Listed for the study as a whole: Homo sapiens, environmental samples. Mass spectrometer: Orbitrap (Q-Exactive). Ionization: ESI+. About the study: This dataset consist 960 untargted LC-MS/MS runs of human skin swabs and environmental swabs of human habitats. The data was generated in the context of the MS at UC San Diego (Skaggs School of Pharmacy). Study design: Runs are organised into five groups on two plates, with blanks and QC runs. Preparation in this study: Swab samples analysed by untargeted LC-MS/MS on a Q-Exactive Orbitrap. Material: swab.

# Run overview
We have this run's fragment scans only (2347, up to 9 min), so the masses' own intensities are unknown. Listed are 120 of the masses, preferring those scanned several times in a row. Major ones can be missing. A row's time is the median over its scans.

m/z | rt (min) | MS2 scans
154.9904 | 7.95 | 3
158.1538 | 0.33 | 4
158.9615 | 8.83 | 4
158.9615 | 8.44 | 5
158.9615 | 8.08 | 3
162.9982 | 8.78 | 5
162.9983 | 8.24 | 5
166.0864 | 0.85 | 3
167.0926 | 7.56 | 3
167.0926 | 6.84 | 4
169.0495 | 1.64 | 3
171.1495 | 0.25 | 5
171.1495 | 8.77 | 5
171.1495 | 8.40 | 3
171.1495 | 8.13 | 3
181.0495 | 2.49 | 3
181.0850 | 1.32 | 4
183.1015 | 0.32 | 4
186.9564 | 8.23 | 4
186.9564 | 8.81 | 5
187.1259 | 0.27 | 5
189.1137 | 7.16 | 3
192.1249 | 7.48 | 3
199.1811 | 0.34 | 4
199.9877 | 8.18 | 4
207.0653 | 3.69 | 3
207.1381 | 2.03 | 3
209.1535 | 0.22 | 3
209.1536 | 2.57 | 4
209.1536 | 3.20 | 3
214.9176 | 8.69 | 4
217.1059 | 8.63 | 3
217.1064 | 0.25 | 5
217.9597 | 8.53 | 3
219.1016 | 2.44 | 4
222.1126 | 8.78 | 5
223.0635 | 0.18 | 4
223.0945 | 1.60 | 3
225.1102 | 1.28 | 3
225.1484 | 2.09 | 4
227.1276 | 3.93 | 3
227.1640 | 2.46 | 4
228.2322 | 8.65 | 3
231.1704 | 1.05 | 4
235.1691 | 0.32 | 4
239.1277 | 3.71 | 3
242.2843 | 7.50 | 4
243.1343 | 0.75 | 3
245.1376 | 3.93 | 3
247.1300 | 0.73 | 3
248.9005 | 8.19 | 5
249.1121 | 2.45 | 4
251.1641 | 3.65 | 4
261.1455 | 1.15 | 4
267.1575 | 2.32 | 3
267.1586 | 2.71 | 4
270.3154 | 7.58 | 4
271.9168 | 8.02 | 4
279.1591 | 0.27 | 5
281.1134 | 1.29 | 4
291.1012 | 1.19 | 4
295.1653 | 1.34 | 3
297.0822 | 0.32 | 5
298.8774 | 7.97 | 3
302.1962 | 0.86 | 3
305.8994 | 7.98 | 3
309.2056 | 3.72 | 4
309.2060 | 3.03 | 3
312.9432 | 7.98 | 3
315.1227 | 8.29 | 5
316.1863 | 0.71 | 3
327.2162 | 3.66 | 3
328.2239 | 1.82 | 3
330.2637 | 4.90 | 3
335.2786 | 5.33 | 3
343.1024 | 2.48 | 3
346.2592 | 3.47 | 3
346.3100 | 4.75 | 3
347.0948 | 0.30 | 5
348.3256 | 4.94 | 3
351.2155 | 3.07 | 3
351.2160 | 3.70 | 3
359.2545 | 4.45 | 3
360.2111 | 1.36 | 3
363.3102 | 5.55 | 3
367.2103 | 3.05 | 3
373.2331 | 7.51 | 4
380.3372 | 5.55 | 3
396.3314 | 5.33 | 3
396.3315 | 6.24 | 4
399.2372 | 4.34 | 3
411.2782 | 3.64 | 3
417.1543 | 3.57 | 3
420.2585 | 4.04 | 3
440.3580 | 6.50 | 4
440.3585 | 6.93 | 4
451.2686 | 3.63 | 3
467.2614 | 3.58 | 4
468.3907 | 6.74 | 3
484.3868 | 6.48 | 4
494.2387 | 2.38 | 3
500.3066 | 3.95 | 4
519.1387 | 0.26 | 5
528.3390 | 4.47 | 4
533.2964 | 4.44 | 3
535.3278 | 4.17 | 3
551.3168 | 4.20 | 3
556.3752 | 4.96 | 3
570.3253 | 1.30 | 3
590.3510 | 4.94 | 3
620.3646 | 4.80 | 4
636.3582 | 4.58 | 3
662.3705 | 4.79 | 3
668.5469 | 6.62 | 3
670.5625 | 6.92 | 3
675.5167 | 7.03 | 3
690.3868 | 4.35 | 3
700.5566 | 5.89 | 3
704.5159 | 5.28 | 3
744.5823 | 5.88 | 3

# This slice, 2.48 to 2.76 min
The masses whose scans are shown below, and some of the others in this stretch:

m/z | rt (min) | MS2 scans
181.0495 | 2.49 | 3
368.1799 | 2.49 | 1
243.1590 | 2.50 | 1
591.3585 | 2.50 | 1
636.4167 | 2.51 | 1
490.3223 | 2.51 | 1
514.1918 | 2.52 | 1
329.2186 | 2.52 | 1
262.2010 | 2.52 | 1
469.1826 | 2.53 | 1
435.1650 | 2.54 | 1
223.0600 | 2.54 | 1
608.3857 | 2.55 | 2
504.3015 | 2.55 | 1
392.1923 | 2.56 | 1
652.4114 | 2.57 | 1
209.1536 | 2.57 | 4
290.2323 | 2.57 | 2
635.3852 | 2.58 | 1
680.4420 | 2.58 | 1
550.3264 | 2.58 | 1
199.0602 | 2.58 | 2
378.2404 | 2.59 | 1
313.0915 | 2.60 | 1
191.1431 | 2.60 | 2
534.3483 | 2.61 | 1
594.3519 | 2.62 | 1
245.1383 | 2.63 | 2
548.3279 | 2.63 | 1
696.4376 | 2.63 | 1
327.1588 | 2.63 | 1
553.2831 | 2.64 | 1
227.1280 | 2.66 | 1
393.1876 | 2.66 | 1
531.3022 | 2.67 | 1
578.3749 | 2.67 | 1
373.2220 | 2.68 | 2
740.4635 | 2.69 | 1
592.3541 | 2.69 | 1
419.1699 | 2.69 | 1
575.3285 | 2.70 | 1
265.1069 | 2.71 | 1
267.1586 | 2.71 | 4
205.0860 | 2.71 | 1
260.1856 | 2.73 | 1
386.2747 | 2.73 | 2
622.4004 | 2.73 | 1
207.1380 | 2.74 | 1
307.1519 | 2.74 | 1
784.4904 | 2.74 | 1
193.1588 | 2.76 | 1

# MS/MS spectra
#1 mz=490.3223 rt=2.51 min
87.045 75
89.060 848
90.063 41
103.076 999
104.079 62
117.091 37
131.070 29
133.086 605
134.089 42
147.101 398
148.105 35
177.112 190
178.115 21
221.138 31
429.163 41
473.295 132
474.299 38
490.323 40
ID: Mass differences fit NH3 to 473.295. Assigned ions: 133.086 C6H13O3+, 103.076 C5H11O2+, 89.060 C4H9O2+. Likely COCCOCCOCCOCCOCCOCCOCCOCCOCCOCCO (C21H44O11, [M+NH4]+). Class: Organooxygen compounds.
Possible structures for C21H44O11 [M+NH4]+ (probability):
- COCCOCCOCCOCCOCCOCCOCCOCCOCCOCCO: 75%
- not listed: 25%

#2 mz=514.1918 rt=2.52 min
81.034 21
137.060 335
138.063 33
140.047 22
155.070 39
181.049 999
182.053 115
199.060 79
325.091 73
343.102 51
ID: Tentatively COc1cc(CO)ccc1OC1OC(COC(=O)c2cc(OC)c(O)c(OC)c2)C(O)C(O)C1O or a related isomer (C23H28O12, [M+NH4]+). Class: Tannins.

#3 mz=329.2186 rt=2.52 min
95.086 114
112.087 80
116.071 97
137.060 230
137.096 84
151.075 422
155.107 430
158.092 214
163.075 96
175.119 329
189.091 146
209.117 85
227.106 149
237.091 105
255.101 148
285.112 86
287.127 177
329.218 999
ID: Likely formula C15H28N4O4 ([M+H]+, ion C15H29N4O4+). This scan alone may not settle the call.

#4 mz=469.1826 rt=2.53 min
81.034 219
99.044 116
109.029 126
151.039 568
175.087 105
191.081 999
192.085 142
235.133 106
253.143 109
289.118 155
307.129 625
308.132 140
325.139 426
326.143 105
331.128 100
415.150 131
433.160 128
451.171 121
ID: Tentative formulas, best first: C22H33N2O5S2+ 0.56. Top candidate: [M+H]+ of C22H32N2O5S2. Under C22H33N2O5S2+: peaks explained: 307.129 C15H19N2O5+, 191.081 C10H11N2O2+, 151.039 C8H7O3+.

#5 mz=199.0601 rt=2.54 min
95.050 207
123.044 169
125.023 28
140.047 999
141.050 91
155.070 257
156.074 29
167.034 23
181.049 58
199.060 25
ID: Neutral formula C9H10O5 ([M+H]+); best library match Syringic acid, SMILES COc1cc(C(=O)O)cc(OC)c1O.

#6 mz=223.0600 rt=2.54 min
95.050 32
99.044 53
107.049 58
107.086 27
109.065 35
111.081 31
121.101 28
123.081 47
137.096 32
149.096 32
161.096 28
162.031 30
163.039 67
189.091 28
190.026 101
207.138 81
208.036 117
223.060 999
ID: Assigned product ions: 163.039 C9H7O3+, 107.049 C7H7O+, 99.044 C5H7O2+. Composition C11H11O5+; not identified further.

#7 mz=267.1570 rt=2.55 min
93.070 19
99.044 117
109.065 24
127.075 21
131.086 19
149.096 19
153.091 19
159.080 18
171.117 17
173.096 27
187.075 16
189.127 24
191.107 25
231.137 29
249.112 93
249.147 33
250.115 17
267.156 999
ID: Likely formula C13H24O4 ([M+Na]+, ion C13H24NaO4+). This ion alone may not settle the call.

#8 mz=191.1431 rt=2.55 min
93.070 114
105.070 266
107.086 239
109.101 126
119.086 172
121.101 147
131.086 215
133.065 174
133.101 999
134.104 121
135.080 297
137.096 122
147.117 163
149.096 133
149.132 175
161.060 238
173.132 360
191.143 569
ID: Fragment formulas: 173.132 C13H17+, 133.101 C10H13+. Composition C13H19O+; not identified further.

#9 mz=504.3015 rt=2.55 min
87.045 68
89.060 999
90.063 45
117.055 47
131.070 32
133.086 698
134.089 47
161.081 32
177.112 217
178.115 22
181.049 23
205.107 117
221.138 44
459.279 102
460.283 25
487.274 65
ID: Fragments: 133.086 C6H13O3+, 89.060 C4H9O2+. Likely formula C21H42O12 ([M+NH4]+, ion C21H46NO12+).
Possible structures for C21H42O12 [M+NH4]+ (probability):
- O=C(O)CCOCCOCCOCCOCCOCCOCCOCCOCCOCCO: 15%
- COC(=O)COCCOCCOCCOCCOCCOCCOCCOCCOCCO: 7%
- not listed: 78%

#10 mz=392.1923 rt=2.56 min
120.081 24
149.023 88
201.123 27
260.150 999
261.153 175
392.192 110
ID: Probably not a sample metabolite as such: magnesium adduct ion, MgC16H33N2O5Cl+.

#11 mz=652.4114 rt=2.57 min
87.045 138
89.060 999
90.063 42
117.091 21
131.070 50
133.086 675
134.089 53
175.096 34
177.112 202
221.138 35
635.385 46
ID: Fragments: 177.112 C8H17O4+, 133.086 C6H13O3+, 89.060 C4H9O2+, 87.045 C4H7O2+. [M+NH4]+ of C28H58O15. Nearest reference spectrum HO-PEG14-OH, OCCOCCOCCOCCOCCOCCOCCOCCOCCOCCOCCOCCOCCOCCO; the fit is partial, so an isomer is as likely.

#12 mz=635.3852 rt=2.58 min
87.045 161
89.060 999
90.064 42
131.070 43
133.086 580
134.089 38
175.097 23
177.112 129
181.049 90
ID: Appears at about the same time as scan 11, and together they fit one molecule, C28H58O15, as [M+NH4]+ there and [M+H]+ here. Assigned product ions: 177.112 C8H17O4+, 133.086 C6H13O3+, 89.060 C4H9O2+, 87.045 C4H7O2+. Likely HO-PEG14-OH, OCCOCCOCCOCCOCCOCCOCCOCCOCCOCCOCCOCCOCCOCCO (C28H58O15, [M+H]+).
Possible structures for C28H58O15 [M+H]+ (probability):
- HO-PEG14-OH, OCCOCCOCCOCCOCCOCCOCCOCCOCCOCCOCCOCCOCCOCCO: 83%
- not listed: 17%

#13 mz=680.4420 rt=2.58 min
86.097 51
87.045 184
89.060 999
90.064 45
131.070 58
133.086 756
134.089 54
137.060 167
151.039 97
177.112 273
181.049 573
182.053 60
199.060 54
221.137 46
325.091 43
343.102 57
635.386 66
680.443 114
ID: Assigned ions: 181.049 C9H9O4+, 177.112 C8H17O4+, 137.060 C8H9O2+, 133.086 C6H13O3+, 89.060 C4H9O2+, 87.045 C4H7O2+. Tentatively OCCOCCOCCOCCOCCOCCOCCCCOCCOCCOCCOCCOCCOCCOCCO or a related isomer (C30H62O15, [M+NH4]+).

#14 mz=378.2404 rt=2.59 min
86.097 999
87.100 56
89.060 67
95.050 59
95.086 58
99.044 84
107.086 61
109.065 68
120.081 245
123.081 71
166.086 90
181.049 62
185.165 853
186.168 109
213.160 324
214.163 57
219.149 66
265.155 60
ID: Assigned ions: 213.160 C11H21N2O2+, 185.165 C10H21N2O+, 166.086 C9H12NO2+, 120.081 C8H10N+, 99.044 C5H7O2+, 86.097 C5H12N+. Tentatively Ile-Val-Phe, CCC(C)C(N)C(=O)NC(C(=O)NC(Cc1ccccc1)C(=O)O)C(C)C or a related isomer (C20H31N3O4, [M+H]+). Class: Polypeptides.
Possible structures for C20H31N3O4 [M+H]+ (probability):
- Ile-Val-Phe, CCC(C)C(N)C(=O)NC(C(=O)NC(Cc1ccccc1)C(=O)O)C(C)C: 12%
- Leu-Val-Phe, CC(C)CC(N)C(=O)NC(C(=O)NC(Cc1ccccc1)C(=O)O)C(C)C: 10%
- Val-Leu-Phe, CC(C)CC(NC(=O)C(N)C(C)C)C(=O)NC(Cc1ccccc1)C(=O)O: 7%
- Val-Ile-Phe, CCC(C)C(NC(=O)C(N)C(C)C)C(=O)NC(Cc1ccccc1)C(=O)O: 6%
- not listed: 65%

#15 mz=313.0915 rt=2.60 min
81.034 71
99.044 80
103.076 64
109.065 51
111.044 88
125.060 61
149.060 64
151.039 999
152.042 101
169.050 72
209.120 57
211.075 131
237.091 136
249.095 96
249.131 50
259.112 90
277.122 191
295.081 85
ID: Mass differences fit C6H10O5 to 151.039. Assigned product ions: 151.039 C8H7O3+, 111.044 C6H7O2+. Ion formula probably C14H17O8+.

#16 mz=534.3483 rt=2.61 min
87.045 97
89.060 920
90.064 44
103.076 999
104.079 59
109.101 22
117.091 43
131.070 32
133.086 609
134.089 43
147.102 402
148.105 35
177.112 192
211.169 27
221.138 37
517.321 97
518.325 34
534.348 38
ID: Assigned product ions: 177.112 C8H17O4+, 147.102 C7H15O3+, 133.086 C6H13O3+, 103.076 C5H11O2+, 89.060 C4H9O2+, 87.045 C4H7O2+. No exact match. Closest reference: dodecaethylene glycol, OCCOCCOCCOCCOCCOCCOCCOCCOCCOCCOCCOCCO ([M+NH4]+ 564.3590), shifted by -30.0106 (-CH2O). Likely C23H48O12, observed as [M+NH4]+. The formula is firmer than the structure.

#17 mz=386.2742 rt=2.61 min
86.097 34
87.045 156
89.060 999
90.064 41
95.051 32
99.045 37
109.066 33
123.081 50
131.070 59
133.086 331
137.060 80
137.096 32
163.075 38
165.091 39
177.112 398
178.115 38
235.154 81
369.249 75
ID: Assigned product ions: 177.112 C8H17O4+, 89.060 C4H9O2+. Likely formula C17H36O8 ([M+NH4]+, ion C17H40NO8+).
Possible structures for C17H36O8 [M+NH4]+ (probability):
- CC(O)COC(C)COC(C)COCCOCCOCCOCCO (in silico): 7%
- CC(CO)OCC(C)OCC(C)OCCOCCOCCOCCO (in silico): 6%
- not listed: 87%

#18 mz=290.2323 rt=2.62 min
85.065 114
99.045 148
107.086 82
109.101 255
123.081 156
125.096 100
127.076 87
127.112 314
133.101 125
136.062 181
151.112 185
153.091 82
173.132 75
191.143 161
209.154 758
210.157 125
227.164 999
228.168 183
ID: Fragment formulas: 227.164 C13H23O3+, 209.154 C13H21O2+, 127.112 C8H15O+. Likely formula C15H28O4 ([M+NH4]+, ion C15H32NO4+).

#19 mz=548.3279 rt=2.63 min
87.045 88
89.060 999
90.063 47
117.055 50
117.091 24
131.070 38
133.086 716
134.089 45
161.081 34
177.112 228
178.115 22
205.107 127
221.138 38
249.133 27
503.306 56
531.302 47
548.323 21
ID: Fragments: 133.086 C6H13O3+, 89.060 C4H9O2+. Likely formula C23H46O13 ([M+NH4]+, ion C23H50NO13+).
Possible structures for C23H46O13 [M+NH4]+ (probability):
- O=C(O)CCOCCOCCOCCOCCOCCOCCOCCOCCOCCOCCO: 20%
- COC(=O)COCCOCCOCCOCCOCCOCCOCCOCCOCCOCCO: 12%
- O=COCCOCCOCCOCCOCCOCCOCCOCCOCCOCCOCCO (in silico): 11%
- not listed: 57%

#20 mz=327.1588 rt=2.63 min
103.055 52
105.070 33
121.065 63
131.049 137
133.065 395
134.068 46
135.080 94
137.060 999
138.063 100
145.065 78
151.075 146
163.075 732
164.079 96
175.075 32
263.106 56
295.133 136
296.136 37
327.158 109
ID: Fragments: 163.075 C10H11O2+, 151.075 C9H11O2+, 137.060 C8H9O2+, 133.065 C9H9O+. Composition C20H23O4+; not identified further.

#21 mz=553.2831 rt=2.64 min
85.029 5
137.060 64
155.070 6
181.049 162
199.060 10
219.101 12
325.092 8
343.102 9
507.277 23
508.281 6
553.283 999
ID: Elutes with scan 19, and the two masses fit one molecule, C23H46O13, as [M+NH4]+ there and [M+Na]+ here. The ion is then C23H46NaO13+.

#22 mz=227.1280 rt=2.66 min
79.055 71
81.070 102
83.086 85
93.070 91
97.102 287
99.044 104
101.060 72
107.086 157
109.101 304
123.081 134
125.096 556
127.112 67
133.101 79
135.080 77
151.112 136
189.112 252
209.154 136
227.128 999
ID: Peaks explained: 125.096 C8H13O+, 109.101 C8H13+. Composition C12H19O4+; not identified further.

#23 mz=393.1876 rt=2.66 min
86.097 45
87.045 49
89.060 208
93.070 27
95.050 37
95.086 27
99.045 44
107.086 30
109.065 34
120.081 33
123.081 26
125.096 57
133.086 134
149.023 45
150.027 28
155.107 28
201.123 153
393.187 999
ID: Fragments with one fitting formula: 133.086 C6H13O3+, 125.096 C8H13O+, 89.060 C4H9O2+, 87.045 C4H7O2+, 86.097 C5H12N+. Commonly read as 133.086 (polyethylene glycol unit), 89.060 (polyethylene glycol unit), 86.097 (leucine or isoleucine immonium), though other structures fit. Tentative formulas, best first: C16H29N2O9+ 0.20.

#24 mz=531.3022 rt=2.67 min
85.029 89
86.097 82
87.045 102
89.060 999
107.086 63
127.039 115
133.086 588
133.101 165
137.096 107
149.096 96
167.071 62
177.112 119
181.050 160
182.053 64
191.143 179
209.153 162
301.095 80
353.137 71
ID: Elutes with scan 19, and together they fit one molecule, C23H46O13, as [M+NH4]+ there and [M+H]+ here. So this ion is probably C23H47O13+.
Possible structures for C23H46O13 [M+H]+ (probability):
- O=C(O)CCOCCOCCOCCOCCOCCOCCOCCOCCOCCOCCO: 10%
- COC(=O)COCCOCCOCCOCCOCCOCCOCCOCCOCCOCCO: 5%
- not listed: 85%

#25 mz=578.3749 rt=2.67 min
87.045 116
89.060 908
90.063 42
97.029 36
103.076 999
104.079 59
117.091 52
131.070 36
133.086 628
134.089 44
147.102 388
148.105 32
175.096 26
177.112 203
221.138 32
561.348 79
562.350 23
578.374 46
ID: Assigned ions: 177.112 C8H17O4+, 147.102 C7H15O3+, 133.086 C6H13O3+, 103.076 C5H11O2+, 89.060 C4H9O2+, 87.045 C4H7O2+. Likely COCCOCCOCCOCCOCCOCCOCCOCCOCCOCCOCCOCCO (C25H52O13, [M+NH4]+).
Possible structures for C25H52O13 [M+NH4]+ (probability):
- COCCOCCOCCOCCOCCOCCOCCOCCOCCOCCOCCOCCO: 70%
- not listed: 30%

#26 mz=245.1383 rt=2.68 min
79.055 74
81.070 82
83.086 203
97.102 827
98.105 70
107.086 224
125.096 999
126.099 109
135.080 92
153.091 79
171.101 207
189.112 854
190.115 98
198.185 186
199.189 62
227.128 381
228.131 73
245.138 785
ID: Assigned ions: 189.112 C9H17O4+, 125.096 C8H13O+, 97.102 C7H13+. Composition C12H21O5+; not identified further.

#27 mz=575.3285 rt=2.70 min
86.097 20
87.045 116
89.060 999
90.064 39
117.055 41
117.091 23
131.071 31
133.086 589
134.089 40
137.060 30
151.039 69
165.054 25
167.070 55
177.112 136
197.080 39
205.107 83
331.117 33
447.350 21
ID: Ion formula probably C25H51O14+. This ion alone may not settle the call.

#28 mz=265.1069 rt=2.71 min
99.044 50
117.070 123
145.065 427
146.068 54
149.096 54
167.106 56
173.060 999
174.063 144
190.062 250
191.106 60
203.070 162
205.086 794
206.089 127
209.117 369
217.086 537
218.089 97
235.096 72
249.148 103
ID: Assigned ions: 217.086 C13H13O3+, 205.086 C12H13O3+, 173.060 C11H9O2+, 145.065 C10H9O+. Composition C14H17O5+; not identified further.

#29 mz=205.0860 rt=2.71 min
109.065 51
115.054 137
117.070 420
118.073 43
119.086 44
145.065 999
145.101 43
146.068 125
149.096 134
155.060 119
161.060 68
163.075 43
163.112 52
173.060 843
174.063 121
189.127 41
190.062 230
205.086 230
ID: Assigned ions: 173.060 C11H9O2+, 145.065 C10H9O+, 117.070 C9H9+, 115.054 C9H7+. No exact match. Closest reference: Sinapyl alcohol, COc1cc(C=CCO)cc(OC)c1O ([M+H-H2O]+ 193.0859), shifted by +12.0000 (+C). That gives C12H13O3+. Treat the relationship as a lead only.

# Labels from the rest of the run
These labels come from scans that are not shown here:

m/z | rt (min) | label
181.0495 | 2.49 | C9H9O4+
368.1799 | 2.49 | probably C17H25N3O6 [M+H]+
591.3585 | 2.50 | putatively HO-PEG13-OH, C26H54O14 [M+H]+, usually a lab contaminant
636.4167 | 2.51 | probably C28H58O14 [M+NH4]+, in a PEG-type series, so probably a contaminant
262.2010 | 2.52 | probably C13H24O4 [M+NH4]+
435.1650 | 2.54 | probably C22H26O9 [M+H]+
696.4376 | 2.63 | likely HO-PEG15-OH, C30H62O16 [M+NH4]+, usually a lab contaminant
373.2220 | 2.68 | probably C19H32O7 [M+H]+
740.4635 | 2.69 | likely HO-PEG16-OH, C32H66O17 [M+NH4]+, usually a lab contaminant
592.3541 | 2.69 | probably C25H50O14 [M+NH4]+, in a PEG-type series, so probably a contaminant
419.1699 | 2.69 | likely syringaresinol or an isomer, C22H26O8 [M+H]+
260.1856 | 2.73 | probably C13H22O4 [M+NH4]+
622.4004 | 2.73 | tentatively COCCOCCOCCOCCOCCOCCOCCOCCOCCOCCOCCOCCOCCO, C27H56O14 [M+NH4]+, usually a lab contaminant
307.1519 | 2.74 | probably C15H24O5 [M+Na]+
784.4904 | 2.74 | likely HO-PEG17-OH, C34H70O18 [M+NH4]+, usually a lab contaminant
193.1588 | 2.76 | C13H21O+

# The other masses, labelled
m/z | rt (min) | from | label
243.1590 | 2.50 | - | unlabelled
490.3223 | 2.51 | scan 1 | likely COCCOCCOCCOCCOCCOCCOCCOCCOCCOCCO, C21H44O11 [M+NH4]+, usually a lab contaminant
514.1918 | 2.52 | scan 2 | tentatively COc1cc(CO)ccc1OC1OC(COC(=O)c2cc(OC)c(O)c(OC)c2)C(O)C(O)C1O or an isomer, C23H28O12 [M+NH4]+
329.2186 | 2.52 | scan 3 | probably C15H28N4O4 [M+H]+
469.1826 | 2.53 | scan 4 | unlabelled
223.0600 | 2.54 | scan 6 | C11H11O5+
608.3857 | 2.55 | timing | probably [M+NH4]+ of the molecule that gives 591.3585 (putatively HO-PEG13-OH), usually a lab contaminant
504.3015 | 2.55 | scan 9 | probably C21H42O12 [M+NH4]+, in a PEG-type series, so probably a contaminant
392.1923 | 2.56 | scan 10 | probably a magnesium adduct ion
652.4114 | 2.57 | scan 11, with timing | probably [M+NH4]+ of the molecule that gives 635.3852 (likely HO-PEG14-OH), usually a lab contaminant
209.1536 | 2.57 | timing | probably [M+H-2H2O]+ of the molecule that gives 262.2010 (C13H24O4)
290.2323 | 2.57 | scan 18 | probably C15H28O4 [M+NH4]+
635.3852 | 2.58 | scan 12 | likely HO-PEG14-OH, C28H58O15 [M+H]+, usually a lab contaminant
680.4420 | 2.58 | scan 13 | tentatively OCCOCCOCCOCCOCCOCCOCCCCOCCOCCOCCOCCOCCOCCOCCO or an isomer, C30H62O15 [M+NH4]+, usually a lab contaminant
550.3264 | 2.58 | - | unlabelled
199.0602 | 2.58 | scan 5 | putatively Syringic acid, C9H10O5 [M+H]+
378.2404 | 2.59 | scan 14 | tentatively Ile-Val-Phe or an isomer, C20H31N3O4 [M+H]+
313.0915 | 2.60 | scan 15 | tentatively C14H17O8+
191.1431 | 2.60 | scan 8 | C13H19O+
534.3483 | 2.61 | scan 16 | probably C23H48O12 [M+NH4]+, in a PEG-type series, so probably a contaminant
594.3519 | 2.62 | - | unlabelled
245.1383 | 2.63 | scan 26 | C12H21O5+
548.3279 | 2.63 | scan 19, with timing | probably [M+NH4]+ of the molecule that gives 531.3022 (C23H46O13)
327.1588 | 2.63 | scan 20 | C20H23O4+
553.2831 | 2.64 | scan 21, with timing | probably [M+Na]+ of the molecule that gives 531.3022 (C23H46O13)
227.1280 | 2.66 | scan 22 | C12H19O4+
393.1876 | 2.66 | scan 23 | unlabelled
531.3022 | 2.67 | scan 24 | probably C23H46O13 [M+H]+
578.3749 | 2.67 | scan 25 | likely COCCOCCOCCOCCOCCOCCOCCOCCOCCOCCOCCOCCO, C25H52O13 [M+NH4]+, usually a lab contaminant
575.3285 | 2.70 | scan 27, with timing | probably [M+H]+ of the molecule that gives 592.3541 (C25H50O14), in a PEG-type series, so probably a contaminant
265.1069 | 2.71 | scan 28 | C14H17O5+
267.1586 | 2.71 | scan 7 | probably C13H24O4 [M+Na]+
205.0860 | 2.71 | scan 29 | C12H13O3+
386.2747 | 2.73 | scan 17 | probably C17H36O8 [M+NH4]+, in a PEG-type series, so probably a contaminant
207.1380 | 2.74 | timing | probably [M+H-2H2O]+ of the molecule that gives 260.1856 (C13H22O4)

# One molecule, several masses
- At 2.50 min, 2 masses probably come from one molecule, putatively HO-PEG13-OH (C26H54O14), usually a lab contaminant: 591.3585 [M+H]+ and 608.3857 [M+NH4]+.
- At 2.52 min, 2 masses probably come from one molecule, C13H24O4: 262.2010 [M+NH4]+ and 209.1536 [M+H-2H2O]+.
- At 2.58 min, 2 masses probably come from one molecule, likely HO-PEG14-OH (C28H58O15), usually a lab contaminant: 635.3852 [M+H]+ and 652.4114 [M+NH4]+.
- At 2.67 min, 3 masses probably come from one molecule, C23H46O13: 531.3022 [M+H]+, 553.2831 [M+Na]+ and 548.3279 [M+NH4]+.
- At 2.69 min, 2 masses probably come from one molecule, C25H50O14, in a PEG-type series, so probably a contaminant: 592.3541 [M+NH4]+ and 575.3285 [M+H]+.
- At 2.73 min, 2 masses probably come from one molecule, C13H22O4: 260.1856 [M+NH4]+ and 207.1380 [M+H-2H2O]+.